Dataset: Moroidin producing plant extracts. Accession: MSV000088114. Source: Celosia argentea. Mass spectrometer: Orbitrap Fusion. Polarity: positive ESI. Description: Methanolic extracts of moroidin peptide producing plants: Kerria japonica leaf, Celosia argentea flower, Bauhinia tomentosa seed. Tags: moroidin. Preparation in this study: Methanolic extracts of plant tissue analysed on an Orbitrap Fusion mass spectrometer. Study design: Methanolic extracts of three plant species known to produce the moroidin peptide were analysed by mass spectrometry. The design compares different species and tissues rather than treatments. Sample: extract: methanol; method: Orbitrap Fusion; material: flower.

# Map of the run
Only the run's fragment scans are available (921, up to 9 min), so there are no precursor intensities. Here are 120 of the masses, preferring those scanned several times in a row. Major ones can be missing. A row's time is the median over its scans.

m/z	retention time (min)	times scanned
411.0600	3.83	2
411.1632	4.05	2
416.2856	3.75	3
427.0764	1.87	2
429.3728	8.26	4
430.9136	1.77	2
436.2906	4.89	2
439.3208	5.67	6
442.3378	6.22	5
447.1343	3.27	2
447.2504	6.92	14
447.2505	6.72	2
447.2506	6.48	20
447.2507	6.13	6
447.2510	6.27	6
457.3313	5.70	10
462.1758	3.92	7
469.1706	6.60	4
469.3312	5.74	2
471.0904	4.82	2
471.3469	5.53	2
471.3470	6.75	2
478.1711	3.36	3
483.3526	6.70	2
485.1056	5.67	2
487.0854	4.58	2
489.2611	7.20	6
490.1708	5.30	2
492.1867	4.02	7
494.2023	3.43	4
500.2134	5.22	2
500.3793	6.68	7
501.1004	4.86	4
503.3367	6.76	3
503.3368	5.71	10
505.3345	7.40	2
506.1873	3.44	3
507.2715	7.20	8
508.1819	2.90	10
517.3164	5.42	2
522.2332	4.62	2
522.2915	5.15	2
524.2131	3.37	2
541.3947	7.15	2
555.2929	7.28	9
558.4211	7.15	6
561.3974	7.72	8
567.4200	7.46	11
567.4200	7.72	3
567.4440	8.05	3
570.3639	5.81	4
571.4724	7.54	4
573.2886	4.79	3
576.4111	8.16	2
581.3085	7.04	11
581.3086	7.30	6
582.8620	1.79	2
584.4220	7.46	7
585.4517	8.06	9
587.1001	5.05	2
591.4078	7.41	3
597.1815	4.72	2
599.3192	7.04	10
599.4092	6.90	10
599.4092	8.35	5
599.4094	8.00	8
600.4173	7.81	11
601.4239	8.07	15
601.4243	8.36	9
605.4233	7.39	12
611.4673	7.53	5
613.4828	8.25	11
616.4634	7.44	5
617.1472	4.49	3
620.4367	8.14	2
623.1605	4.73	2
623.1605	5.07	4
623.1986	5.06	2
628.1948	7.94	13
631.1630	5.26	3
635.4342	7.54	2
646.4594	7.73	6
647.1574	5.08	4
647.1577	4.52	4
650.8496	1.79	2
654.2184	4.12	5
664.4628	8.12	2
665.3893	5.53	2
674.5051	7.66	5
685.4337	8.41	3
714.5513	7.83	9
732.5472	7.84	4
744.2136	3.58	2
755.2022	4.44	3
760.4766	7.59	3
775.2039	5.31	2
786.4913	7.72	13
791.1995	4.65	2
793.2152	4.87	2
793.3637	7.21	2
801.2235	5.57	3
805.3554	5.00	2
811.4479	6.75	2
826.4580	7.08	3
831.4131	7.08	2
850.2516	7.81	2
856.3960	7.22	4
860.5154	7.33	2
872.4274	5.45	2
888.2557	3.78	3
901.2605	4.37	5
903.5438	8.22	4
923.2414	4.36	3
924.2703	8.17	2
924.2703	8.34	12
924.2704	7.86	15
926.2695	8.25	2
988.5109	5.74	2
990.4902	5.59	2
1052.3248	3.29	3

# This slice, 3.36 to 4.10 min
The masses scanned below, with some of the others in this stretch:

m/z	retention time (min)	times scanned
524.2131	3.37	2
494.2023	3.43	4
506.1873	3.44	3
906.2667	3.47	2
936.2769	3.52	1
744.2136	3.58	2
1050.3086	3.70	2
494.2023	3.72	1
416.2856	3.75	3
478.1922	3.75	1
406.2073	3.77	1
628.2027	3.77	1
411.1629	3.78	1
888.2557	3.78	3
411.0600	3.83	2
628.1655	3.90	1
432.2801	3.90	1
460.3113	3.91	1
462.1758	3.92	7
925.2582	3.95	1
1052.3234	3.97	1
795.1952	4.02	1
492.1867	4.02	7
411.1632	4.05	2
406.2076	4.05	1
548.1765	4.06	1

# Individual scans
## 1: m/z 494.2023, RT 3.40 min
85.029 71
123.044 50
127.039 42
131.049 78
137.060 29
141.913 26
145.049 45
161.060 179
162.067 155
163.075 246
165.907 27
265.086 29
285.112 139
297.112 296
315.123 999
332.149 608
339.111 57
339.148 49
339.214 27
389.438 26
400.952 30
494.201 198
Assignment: Mass differences fit C6H10O5 to 332.149. Assigned product ions: 332.149 C18H22NO5+, 315.123 C18H19O5+, 297.112 C18H17O4+. Ion C24H32NO10+, likely [M+H]+ of C24H31NO10; structure open. (p = 0.74)

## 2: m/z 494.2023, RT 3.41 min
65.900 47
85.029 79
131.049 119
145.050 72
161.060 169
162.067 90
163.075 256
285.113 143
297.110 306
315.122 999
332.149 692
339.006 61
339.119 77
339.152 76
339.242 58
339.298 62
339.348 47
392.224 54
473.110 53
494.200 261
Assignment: Mass differences fit C6H10O5 to 332.149. Ion C24H32NO10+, likely [M+H]+ of C24H31NO10; structure open. (p = 0.74)

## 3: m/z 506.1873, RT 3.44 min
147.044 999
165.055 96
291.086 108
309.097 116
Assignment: Ion C21H32NO13+, likely [M+NH4]+ of C21H28O13; structure open. (p = 0.99) Class: Cinnamic acids and derivatives.

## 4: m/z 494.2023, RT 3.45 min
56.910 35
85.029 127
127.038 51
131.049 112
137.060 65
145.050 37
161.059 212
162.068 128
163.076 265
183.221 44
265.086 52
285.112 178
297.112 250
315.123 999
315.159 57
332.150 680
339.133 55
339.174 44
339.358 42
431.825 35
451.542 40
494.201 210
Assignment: Mass differences fit C6H10O5 to 332.150. Ion C24H32NO10+, likely [M+H]+ of C24H31NO10; structure open. (p = 0.74)

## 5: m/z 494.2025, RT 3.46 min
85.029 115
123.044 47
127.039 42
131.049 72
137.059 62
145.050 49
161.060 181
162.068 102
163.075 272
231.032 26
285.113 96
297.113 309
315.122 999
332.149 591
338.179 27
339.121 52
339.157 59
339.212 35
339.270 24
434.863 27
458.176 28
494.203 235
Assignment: Mass differences fit C6H10O5 to 332.149. Fragment formulas: 332.149 C18H22NO5+, 315.122 C18H19O5+, 297.113 C18H17O4+, 163.075 C10H11O2+. Ion C24H32NO10+, likely [M+H]+ of C24H31NO10; structure open. (p = 0.74)

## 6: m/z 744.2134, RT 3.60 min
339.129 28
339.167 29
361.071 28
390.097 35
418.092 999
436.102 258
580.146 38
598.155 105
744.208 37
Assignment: Mass differences fit C6H10O4 to 598.155. Candidate ion formulas, none certain: C35H38NO17+ 0.77.

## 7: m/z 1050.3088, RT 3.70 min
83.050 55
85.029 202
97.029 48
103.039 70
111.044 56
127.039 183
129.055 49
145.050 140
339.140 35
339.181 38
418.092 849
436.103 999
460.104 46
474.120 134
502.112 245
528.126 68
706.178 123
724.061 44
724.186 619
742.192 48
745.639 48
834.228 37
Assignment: Small ions: 145.050 C6H9O4+, 127.039 C6H7O3+, 111.044 C6H7O2+, 103.039 C4H7O3+, 85.029 C4H5O2+.

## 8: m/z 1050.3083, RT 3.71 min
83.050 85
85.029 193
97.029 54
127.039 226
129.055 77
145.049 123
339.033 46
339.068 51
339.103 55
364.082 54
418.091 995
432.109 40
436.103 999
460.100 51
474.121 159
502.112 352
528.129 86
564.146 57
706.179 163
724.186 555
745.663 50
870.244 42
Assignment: Small ions: 145.049 C6H9O4+, 129.055 C6H9O3+, 127.039 C6H7O3+, 97.029 C5H5O2+.

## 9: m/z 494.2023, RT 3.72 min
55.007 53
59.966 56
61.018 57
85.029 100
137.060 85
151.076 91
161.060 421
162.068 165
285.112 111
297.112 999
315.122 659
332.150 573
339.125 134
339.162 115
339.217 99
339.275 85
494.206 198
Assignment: Mass differences fit C6H10O5 to 332.150. Ion C24H32NO10+, likely [M+H]+ of C24H31NO10; structure open. (p = 0.72)

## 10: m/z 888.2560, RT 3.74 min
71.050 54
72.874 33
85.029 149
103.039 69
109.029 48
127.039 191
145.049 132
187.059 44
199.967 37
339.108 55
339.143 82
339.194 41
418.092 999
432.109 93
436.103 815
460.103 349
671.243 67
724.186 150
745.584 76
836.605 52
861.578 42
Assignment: Small ions: 127.039 C6H7O3+, 103.039 C4H7O3+, 85.029 C4H5O2+, 71.050 C4H7O+.

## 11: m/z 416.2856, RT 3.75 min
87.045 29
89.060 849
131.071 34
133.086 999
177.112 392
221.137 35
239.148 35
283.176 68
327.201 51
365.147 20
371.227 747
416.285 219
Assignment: Mass differences fit C2H7N to 371.227. Ion C18H42NO9+, likely [M+NH4]+ of C18H38O9; structure open. (p = 0.84). Class: Organooxygen compounds.
Chance of each structure for C18H38O9 [M+NH4]+: 3,6,9,12,15,18,21,24-octaoxahexacosan-1-ol, CCOCCOCCOCCOCCOCCOCCOCCOCCO 0.41; something else 0.59

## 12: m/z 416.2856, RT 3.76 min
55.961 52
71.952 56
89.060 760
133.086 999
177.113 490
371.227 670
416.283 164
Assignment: Mass differences fit C2H7N to 371.227. Ion C18H42NO9+, likely [M+NH4]+ of C18H38O9; structure open. (p = 0.83). Class: Organooxygen compounds.
Chance of each structure for C18H38O9 [M+NH4]+: 3,6,9,12,15,18,21,24-octaoxahexacosan-1-ol, CCOCCOCCOCCOCCOCCOCCOCCOCCO 0.41; something else 0.59

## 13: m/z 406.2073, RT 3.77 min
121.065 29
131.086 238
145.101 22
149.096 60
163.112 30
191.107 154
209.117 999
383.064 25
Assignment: Fragments: 209.117 C12H17O3+, 191.107 C12H15O2+, 149.096 C10H13O+, 131.086 C10H11+. Ion C18H32NO9+, likely [M+NH4]+ of C18H28O9; structure open. (p = 0.99). Class: Fatty Acyls.
Chance of each structure for C18H28O9 [M+NH4]+: CC=CC(CC1C(=O)CCC1CC(=O)O)OC1OC(CO)C(O)C(O)C1O 0.14; beta-Glucopyranosyl-11-hydroxyjasmonic acid, CC(C=CCC1C(=O)CCC1CC(=O)O)OC1OC(CO)C(O)C(O)C1O 0.14; O=C(O)CC1CCC(=O)C1CCC=CCOC1OC(CO)C(O)C(O)C1O 0.09; O=C(O)CC1CCC(=O)C1CC=CCCOC1C(CO)OC(O)C(O)C1O 0.05; something else 0.58

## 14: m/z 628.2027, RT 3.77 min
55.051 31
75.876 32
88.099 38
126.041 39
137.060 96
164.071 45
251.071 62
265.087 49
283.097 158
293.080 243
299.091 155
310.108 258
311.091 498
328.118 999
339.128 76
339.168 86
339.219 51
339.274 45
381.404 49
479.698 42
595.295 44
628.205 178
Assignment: Peaks explained: 328.118 C18H18NO5+, 311.091 C18H15O5+, 310.108 C18H16NO4+, 293.080 C18H13O4+. Tentative composition C31H34NO13+. (p = 0.61)

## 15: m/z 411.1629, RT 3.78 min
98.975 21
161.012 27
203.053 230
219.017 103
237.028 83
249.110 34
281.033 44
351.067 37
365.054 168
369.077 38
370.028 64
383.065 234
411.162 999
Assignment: Comes out with scan 13, and together they fit one molecule, C18H28O9, as [M+NH4]+ there and [M+Na]+ here. The ion is then C18H28NaO9+.

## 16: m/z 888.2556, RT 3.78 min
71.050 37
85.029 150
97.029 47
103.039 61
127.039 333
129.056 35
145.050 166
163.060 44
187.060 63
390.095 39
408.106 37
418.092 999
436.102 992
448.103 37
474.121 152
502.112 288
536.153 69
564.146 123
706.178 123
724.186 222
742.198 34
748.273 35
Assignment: Small ions: 145.050 C6H9O4+, 127.039 C6H7O3+, 103.039 C4H7O3+, 85.029 C4H5O2+.

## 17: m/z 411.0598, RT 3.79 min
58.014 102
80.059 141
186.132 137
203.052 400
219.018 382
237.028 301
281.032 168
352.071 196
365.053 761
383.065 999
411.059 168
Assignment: Mass differences fit CO to 383.065. Candidate ion formulas, none certain: C17H16ClN2O8+ 0.26.

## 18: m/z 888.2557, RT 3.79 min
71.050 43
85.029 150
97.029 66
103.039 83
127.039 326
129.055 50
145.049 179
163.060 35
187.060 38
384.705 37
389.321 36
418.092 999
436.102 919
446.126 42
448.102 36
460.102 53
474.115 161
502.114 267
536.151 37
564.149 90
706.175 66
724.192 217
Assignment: Small ions: 145.049 C6H9O4+, 127.039 C6H7O3+, 103.039 C4H7O3+, 97.029 C5H5O2+, 85.029 C4H5O2+.

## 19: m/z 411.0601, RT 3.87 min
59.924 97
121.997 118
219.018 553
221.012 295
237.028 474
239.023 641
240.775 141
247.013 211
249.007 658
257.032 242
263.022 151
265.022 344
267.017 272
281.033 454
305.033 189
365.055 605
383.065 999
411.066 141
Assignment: Mass differences fit CO to 383.065, CH2O2 to 365.055, C6H10O5 to 249.007. Candidate ion formulas, none certain: C15H15N4O8S+ 0.46.

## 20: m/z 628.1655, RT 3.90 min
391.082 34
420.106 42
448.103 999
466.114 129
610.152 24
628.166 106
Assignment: Mass differences fit C6H10O5 to 466.114, C6H12O6 to 448.103. Candidate ion formulas, none certain: C30H30NO14+ 0.76. Assuming C30H30NO14+: peaks explained: 466.114 C24H20NO9+, 448.103 C24H18NO8+.

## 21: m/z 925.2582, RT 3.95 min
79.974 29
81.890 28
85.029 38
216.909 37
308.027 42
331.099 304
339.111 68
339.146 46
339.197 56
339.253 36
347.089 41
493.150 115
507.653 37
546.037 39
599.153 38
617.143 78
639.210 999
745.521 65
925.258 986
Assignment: Tentative composition C39H50NaO24+. (p = 0.84) Class: Flavonoids.

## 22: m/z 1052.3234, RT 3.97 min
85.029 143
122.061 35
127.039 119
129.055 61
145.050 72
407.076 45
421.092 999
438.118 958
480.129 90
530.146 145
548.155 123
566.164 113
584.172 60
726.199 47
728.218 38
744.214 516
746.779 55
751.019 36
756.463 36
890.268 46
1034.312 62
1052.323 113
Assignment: Small ions: 145.050 C6H9O4+, 129.055 C6H9O3+, 127.039 C6H7O3+, 85.029 C4H5O2+.

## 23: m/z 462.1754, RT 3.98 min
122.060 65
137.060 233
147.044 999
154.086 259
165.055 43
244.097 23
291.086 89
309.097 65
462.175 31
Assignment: Ion C23H28NO9+, likely [M+H]+ of C23H27NO9; structure open. (p = 0.96). Class: Cinnamic acids and derivatives.
Chance of each structure for C23H27NO9 [M+H]+: NCCc1ccc(OC2OC(COC(=O)C=Cc3ccc(O)cc3)C(O)C(O)C2O)c(O)c1 (in silico) 0.05; NCCc1ccc(O)c(OC2OC(COC(=O)C=Cc3ccc(O)cc3)C(O)C(O)C2O)c1 (in silico) 0.05; something else 0.90

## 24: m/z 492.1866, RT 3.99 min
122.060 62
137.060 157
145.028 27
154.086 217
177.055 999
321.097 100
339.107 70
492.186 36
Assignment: The ion is C24H30NO10+. (p = 0.99)

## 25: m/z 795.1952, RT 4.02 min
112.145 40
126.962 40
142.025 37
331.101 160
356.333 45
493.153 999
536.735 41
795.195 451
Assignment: Ion C33H40NaO21+, likely [M+Na]+ of C33H40O21; structure open. (p = 0.89) Class: Flavonoids.

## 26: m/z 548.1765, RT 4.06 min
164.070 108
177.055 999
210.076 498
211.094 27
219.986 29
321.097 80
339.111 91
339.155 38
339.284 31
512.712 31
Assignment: [M+H]+ of C26H29NO12; a weak lead is COC(=O)C1Cc2cc(O)c(OC3OC(CO)C(O)C(O)C3O)cc2N1C(=O)C=Cc1ccc(O)c(OC)c1 or something close to it. (p = 0.51) Class: Organooxygen compounds.

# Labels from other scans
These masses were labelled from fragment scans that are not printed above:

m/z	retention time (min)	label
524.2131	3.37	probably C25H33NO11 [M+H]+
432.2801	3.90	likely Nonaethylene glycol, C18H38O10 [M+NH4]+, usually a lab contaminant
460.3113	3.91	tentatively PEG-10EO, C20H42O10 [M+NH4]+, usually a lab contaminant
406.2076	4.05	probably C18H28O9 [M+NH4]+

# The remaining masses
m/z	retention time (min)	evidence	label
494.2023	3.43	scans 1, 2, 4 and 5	probably C24H31NO10 [M+H]+
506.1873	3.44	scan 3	probably C21H28O13 [M+NH4]+
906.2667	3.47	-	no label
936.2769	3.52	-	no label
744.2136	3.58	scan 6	no label
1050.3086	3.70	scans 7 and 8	no label
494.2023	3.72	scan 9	probably C24H31NO10 [M+H]+
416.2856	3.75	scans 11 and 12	probably C18H38O9 [M+NH4]+
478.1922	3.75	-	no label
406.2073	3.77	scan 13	probably C18H28O9 [M+NH4]+
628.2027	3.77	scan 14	tentatively C31H34NO13+
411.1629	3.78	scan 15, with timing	probably [M+Na]+ of the molecule that gives 406.2073 (C18H28O9)
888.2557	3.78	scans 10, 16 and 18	no label
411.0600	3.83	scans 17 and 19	no label
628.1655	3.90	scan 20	no label
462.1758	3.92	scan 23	probably C23H27NO9 [M+H]+
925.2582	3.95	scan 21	tentatively C39H50NaO24+
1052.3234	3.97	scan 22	no label
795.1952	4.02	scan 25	probably C33H40O21 [M+Na]+
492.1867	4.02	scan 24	C24H30NO10+
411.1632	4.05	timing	probably [M+Na]+ of the molecule that gives 406.2076 (C18H28O9)
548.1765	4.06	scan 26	tentatively COC(=O)C1Cc2cc(O)c(OC3OC(CO)C(O)C(O)C3O)cc2N1C(=O)C=Cc1ccc(O)c(OC)c1 or an isomer, C26H29NO12 [M+H]+

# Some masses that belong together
- At 3.77 min, 2 masses probably come from one molecule, C18H28O9: 406.2073 [M+NH4]+ and 411.1629 [M+Na]+.
- At 4.05 min, 2 masses probably come from one molecule, C18H28O9: 406.2076 [M+NH4]+ and 411.1632 [M+Na]+.